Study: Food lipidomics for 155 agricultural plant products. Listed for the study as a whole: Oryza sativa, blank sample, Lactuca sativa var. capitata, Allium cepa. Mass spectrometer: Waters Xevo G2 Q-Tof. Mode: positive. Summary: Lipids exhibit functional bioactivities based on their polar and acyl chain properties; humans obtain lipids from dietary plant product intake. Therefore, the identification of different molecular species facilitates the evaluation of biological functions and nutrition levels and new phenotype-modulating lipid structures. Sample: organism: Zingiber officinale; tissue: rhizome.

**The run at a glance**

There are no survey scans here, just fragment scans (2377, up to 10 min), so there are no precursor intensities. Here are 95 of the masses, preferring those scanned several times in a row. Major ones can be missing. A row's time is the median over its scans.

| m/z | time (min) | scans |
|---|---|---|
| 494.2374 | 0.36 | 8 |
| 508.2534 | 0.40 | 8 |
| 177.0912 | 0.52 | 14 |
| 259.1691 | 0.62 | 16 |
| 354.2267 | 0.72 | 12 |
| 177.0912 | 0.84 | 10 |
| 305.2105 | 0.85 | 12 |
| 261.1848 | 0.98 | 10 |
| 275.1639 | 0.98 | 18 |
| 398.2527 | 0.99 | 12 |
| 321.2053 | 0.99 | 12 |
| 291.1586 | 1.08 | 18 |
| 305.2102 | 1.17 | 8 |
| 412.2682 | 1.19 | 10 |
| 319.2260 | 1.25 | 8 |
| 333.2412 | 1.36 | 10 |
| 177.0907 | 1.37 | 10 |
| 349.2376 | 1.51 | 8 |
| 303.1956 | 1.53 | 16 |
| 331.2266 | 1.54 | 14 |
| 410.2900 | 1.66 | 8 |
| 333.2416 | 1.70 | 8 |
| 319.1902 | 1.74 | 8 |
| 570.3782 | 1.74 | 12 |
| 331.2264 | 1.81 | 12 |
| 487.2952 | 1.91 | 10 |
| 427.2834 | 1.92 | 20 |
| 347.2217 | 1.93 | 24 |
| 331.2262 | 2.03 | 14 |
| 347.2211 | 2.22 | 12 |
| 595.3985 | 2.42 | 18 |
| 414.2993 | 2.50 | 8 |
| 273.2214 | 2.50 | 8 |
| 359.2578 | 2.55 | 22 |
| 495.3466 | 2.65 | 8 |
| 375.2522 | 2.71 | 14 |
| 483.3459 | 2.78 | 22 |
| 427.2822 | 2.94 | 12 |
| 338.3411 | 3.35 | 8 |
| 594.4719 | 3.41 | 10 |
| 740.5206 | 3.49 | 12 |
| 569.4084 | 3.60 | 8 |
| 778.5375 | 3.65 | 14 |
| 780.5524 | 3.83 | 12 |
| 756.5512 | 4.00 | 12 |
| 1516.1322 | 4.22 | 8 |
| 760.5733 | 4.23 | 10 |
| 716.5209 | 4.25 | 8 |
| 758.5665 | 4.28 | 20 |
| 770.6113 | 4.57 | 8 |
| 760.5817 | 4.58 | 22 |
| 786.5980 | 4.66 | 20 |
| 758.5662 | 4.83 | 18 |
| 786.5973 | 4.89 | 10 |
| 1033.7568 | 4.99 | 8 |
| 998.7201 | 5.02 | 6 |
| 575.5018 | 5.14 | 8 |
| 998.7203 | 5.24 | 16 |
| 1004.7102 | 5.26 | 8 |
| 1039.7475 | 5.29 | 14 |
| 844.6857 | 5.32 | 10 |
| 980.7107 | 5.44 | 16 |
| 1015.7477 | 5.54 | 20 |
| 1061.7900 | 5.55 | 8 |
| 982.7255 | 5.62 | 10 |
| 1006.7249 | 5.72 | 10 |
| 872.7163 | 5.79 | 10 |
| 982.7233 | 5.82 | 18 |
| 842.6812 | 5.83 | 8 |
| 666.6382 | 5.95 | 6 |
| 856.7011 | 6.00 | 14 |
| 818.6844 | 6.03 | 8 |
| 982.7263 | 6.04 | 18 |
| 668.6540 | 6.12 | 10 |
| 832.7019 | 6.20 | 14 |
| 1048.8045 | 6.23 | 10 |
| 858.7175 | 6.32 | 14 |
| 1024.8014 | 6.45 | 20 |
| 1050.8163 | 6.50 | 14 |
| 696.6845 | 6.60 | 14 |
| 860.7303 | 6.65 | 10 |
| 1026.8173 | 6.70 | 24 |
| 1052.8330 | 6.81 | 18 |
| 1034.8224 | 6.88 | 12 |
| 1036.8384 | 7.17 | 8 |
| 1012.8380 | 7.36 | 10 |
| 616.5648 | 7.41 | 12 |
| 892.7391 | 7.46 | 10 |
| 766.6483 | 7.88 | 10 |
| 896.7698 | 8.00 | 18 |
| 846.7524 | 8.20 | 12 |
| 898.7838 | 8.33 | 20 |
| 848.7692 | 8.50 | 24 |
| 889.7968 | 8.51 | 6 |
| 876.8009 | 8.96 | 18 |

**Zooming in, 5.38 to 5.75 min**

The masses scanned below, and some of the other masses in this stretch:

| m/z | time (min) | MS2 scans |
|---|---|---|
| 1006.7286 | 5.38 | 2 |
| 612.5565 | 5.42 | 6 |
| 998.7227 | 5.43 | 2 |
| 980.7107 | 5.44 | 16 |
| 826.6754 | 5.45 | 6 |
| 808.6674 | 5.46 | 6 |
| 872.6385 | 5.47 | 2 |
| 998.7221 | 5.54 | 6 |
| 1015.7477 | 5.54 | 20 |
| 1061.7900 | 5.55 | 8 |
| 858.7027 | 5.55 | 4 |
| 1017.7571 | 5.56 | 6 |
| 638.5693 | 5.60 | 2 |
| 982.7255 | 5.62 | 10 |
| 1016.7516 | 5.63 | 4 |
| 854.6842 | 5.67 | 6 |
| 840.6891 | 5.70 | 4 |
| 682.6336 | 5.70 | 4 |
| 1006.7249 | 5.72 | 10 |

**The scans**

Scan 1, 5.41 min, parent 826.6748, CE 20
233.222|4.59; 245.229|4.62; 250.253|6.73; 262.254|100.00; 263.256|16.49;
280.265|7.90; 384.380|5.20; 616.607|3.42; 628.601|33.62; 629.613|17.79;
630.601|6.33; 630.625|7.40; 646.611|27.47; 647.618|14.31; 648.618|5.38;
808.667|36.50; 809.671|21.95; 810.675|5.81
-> A weak lead: HexCer 42:2;O3, C48H91NO9, [M+H]+.
Fragment ions: 245.229 = C18H29+; 250.253 = C17H32N+; 262.254 = C18H32N+; 280.265 = C18H34NO+; 628.601 = C42H78NO2+; 629.613 = C39H81O5+; 646.611 = C42H80NO3+; 647.618 = C46H79O+; 808.667 = C48H90NO8+

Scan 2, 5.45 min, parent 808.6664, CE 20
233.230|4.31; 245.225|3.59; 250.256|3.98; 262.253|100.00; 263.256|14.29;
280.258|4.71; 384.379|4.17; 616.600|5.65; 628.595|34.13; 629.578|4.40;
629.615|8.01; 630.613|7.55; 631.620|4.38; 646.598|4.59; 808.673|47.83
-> Elutes with scan 1, and together they fit one molecule, C48H91NO9, as [M+H]+ there and [M+H-H2O]+ here. The ion is then C48H90NO8+.
Fragment ions: 262.253 = C18H32N+; 616.600 = C41H78NO2+; 631.620 = C46H79+; 808.673 = precursor

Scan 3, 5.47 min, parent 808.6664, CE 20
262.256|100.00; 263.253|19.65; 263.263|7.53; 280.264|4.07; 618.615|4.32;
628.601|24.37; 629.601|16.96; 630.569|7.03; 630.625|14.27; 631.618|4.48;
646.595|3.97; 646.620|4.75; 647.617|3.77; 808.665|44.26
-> Comes out with scan 1, and together they fit one molecule, C48H91NO9, as [M+H]+ there and [M+H-H2O]+ here. That would make the ion C48H90NO8+.

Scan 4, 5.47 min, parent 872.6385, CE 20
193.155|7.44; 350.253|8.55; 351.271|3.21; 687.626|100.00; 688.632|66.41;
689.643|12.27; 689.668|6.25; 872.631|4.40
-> [M+H]+ of PS 42:2, C48H90NO10P (rule-based lipid annotation).
Fragment ions: 350.253 = C17H36NO6+; 688.632 = C41H87NO4P+; 872.631 = precursor

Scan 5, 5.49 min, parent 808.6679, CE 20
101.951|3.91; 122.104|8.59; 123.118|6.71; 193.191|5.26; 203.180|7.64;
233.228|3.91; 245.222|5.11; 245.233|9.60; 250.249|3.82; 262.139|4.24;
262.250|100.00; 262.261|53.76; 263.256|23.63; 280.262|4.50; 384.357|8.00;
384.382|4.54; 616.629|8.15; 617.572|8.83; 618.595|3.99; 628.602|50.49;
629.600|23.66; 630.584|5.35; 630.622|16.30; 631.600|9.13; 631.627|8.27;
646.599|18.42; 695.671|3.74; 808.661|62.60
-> Elutes with scan 1, and together they fit one molecule, C48H91NO9, as [M+H]+ there and [M+H-H2O]+ here. The ion is then C48H90NO8+.
Fragment ions: 123.118 = C9H15+; 203.180 = C15H23+; 262.250 = C18H32N+; 280.262 = C18H34NO+; 384.382 = C24H50NO2+; 617.572 = C37H77O6+; 628.602 = C42H78NO2+; 629.600 = C46H77+; 630.584 = C41H76NO3+; 630.622 = C42H80NO2+; 631.600 = C42H79O3+; 646.599 = C38H80NO6+; 808.661 = precursor

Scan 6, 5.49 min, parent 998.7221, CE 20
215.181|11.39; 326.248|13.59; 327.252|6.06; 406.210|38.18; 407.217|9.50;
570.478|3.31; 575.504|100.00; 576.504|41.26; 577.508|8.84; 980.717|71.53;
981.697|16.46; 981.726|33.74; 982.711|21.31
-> Neutral losses: NH3 to 981.697, H2O to 980.717. Formula: undetermined. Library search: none.

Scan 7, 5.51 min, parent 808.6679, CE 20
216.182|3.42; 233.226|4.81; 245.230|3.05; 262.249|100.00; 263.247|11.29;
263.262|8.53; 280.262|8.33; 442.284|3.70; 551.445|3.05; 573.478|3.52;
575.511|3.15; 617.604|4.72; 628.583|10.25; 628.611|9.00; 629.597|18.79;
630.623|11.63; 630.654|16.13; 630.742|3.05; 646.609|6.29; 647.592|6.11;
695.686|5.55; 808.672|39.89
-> Appears at about the same time as scan 1, and together they fit one molecule, C48H91NO9, as [M+H]+ there and [M+H-H2O]+ here. That would make the ion C48H90NO8+.

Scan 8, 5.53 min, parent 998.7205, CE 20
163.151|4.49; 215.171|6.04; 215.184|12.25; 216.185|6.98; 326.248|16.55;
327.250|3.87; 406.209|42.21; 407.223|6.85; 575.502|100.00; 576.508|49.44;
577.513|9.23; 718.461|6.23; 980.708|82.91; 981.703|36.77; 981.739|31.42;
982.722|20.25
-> Neutral losses: NH3 to 981.703, H2O to 980.708. Formula: undetermined. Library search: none.

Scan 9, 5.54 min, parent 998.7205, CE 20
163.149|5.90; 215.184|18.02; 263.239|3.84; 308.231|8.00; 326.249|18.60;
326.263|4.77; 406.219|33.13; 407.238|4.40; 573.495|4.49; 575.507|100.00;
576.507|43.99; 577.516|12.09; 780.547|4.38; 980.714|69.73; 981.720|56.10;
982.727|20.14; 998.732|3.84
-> Neutral losses: H2O to 980.714. By mass alone: 163.149 C12H19+. Formula: undetermined. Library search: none.

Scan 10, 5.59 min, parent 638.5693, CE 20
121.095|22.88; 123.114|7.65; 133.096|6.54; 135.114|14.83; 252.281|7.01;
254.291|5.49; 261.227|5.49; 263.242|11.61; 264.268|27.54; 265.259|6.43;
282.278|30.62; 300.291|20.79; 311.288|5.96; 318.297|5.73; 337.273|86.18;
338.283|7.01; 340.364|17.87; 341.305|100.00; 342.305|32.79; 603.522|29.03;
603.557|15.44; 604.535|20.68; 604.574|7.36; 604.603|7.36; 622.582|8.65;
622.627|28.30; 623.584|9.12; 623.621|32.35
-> Best ion formula, uncertain: C39H76NO5+. Likely class: Glycerolipids.
Fragment ions: 264.268 = C18H34N+; 282.278 = C18H36NO+; 300.291 = C18H38NO2+; 337.273 = C21H37O3+; 338.283 = C24H36N+; 341.305 = C21H41O3+; 604.535 = C38H70NO4+

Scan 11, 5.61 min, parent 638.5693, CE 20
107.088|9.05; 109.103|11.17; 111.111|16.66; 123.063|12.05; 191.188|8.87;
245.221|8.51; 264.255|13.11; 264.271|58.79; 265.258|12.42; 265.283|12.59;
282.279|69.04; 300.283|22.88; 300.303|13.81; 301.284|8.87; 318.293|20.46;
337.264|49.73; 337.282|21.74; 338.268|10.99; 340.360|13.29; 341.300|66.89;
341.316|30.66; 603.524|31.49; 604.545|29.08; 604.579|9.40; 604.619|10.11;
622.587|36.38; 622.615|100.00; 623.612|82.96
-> Best ion formula, uncertain: C39H76NO5+. Some main peaks are unassigned, so the spectrum may be mixed.

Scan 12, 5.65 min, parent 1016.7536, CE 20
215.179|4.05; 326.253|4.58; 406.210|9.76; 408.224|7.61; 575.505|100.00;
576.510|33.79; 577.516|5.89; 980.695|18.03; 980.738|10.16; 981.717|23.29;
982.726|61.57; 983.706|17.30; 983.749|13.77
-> Neutral losses: H2O + NH3 to 981.717, 2 H2O to 980.738. Formula: undetermined. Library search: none.

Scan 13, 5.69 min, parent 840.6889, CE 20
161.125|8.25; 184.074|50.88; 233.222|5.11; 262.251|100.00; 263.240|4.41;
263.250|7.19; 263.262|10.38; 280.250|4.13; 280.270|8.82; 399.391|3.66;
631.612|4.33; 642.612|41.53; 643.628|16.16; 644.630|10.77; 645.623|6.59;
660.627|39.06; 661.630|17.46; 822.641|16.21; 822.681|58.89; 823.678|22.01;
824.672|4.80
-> Formula only (level 4): C49H93NO9, [M+H]+.
Fragment ions: 262.251 = C18H32N+; 631.612 = C46H79+; 643.628 = C40H83O5+; 644.630 = C43H82NO2+; 645.623 = C43H81O3+; 660.627 = C43H82NO3+; 822.681 = C49H92NO8+

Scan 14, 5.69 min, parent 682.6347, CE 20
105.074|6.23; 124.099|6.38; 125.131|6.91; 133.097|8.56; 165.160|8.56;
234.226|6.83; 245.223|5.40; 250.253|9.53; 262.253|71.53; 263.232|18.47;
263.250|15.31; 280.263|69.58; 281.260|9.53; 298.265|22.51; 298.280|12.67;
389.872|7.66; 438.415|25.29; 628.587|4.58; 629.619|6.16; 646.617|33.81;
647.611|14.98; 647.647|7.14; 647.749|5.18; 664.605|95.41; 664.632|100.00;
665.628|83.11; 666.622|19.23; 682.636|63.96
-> Composition C42H84NO5+; not identified further. Likely class: Sphingolipids.
Fragment ions: 125.131 = C9H17+; 250.253 = C17H32N+; 262.253 = C18H32N+; 280.263 = C18H34NO+; 628.587 = C38H78NO5+; 646.617 = C42H80NO3+; 682.636 = precursor

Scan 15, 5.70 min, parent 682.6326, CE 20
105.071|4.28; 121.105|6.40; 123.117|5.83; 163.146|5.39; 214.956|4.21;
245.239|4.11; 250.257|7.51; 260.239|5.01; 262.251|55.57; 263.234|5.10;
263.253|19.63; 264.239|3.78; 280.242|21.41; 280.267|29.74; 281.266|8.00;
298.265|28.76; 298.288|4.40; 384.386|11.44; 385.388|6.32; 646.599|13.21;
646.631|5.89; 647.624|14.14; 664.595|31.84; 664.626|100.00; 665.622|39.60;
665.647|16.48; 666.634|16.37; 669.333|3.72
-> Best ion formula, uncertain: C42H84NO5+. Likely class: Sphingolipids.
Fragment ions: 105.071 = C8H9+; 123.117 = C9H15+; 260.239 = C18H30N+; 262.251 = C18H32N+; 263.234 = C18H31O+; 384.386 = C24H50NO2+; 664.626 = C42H82NO4+

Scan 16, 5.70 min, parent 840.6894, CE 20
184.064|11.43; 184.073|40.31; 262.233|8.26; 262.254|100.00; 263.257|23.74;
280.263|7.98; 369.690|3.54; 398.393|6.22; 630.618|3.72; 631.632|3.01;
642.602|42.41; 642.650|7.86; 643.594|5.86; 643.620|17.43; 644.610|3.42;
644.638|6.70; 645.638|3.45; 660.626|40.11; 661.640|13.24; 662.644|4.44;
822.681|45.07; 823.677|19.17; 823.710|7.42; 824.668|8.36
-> Neutral losses: H2O to 822.681, C6H12O6 to 660.626. Formula: undetermined. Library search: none. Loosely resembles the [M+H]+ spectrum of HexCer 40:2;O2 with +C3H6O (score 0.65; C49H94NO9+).

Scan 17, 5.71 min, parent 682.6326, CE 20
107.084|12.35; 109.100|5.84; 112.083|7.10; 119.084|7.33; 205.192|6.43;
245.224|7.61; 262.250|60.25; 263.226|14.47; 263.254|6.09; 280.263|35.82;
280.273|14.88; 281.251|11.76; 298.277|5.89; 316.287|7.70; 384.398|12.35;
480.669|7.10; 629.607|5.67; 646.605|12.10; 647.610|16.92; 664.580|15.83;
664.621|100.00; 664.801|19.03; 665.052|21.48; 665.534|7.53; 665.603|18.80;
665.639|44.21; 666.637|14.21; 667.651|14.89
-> Best ion formula, uncertain: C42H84NO5+.

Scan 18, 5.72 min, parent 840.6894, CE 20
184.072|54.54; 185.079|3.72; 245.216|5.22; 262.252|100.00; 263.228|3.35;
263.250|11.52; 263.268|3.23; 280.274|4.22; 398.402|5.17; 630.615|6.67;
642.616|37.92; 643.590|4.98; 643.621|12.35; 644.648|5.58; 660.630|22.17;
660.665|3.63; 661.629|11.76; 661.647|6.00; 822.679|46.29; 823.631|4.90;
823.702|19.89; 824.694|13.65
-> Neutral losses: H2O to 822.679, C6H12O6 to 660.630. Formula: undetermined. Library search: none.

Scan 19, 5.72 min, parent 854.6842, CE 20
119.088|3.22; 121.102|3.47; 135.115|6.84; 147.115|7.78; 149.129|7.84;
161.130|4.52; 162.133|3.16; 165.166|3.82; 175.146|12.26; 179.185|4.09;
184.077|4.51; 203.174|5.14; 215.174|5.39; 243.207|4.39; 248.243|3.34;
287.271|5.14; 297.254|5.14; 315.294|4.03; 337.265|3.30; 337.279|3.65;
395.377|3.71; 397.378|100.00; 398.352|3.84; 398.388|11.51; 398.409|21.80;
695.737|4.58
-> Best ion formula, uncertain: C53H92NO7+. Some main peaks are unassigned, so the spectrum may be mixed.

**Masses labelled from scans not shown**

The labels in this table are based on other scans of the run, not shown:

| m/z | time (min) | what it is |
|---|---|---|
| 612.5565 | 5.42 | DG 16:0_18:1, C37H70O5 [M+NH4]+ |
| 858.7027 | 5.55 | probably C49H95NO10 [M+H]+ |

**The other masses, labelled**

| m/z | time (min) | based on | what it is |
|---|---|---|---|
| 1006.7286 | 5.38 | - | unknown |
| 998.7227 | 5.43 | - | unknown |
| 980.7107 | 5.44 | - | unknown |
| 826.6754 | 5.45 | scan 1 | tentatively HexCer 42:2;O3, C48H91NO9 [M+H]+ |
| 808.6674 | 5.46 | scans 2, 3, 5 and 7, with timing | probably [M+H-H2O]+ of the molecule that gives 826.6754 (tentatively HexCer 42:2;O3) |
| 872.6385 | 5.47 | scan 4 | PS 42:2, C48H90NO10P [M+H]+ |
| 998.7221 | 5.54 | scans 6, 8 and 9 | unknown |
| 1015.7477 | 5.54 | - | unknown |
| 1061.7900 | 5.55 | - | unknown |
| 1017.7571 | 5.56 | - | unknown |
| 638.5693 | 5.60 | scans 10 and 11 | tentatively C39H76NO5+ |
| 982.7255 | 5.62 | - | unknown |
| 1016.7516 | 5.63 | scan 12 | unknown |
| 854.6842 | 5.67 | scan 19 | tentatively C53H92NO7+ (the spectrum may be mixed) |
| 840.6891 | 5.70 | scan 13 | probably C49H93NO9 [M+H]+ |
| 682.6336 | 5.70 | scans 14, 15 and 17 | C42H84NO5+ |
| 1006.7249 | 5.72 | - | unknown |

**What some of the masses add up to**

- At 5.45 min, 2 masses probably come from one molecule, tentatively HexCer 42:2;O3 (C48H91NO9): 826.6754 [M+H]+ and 808.6674 [M+H-H2O]+.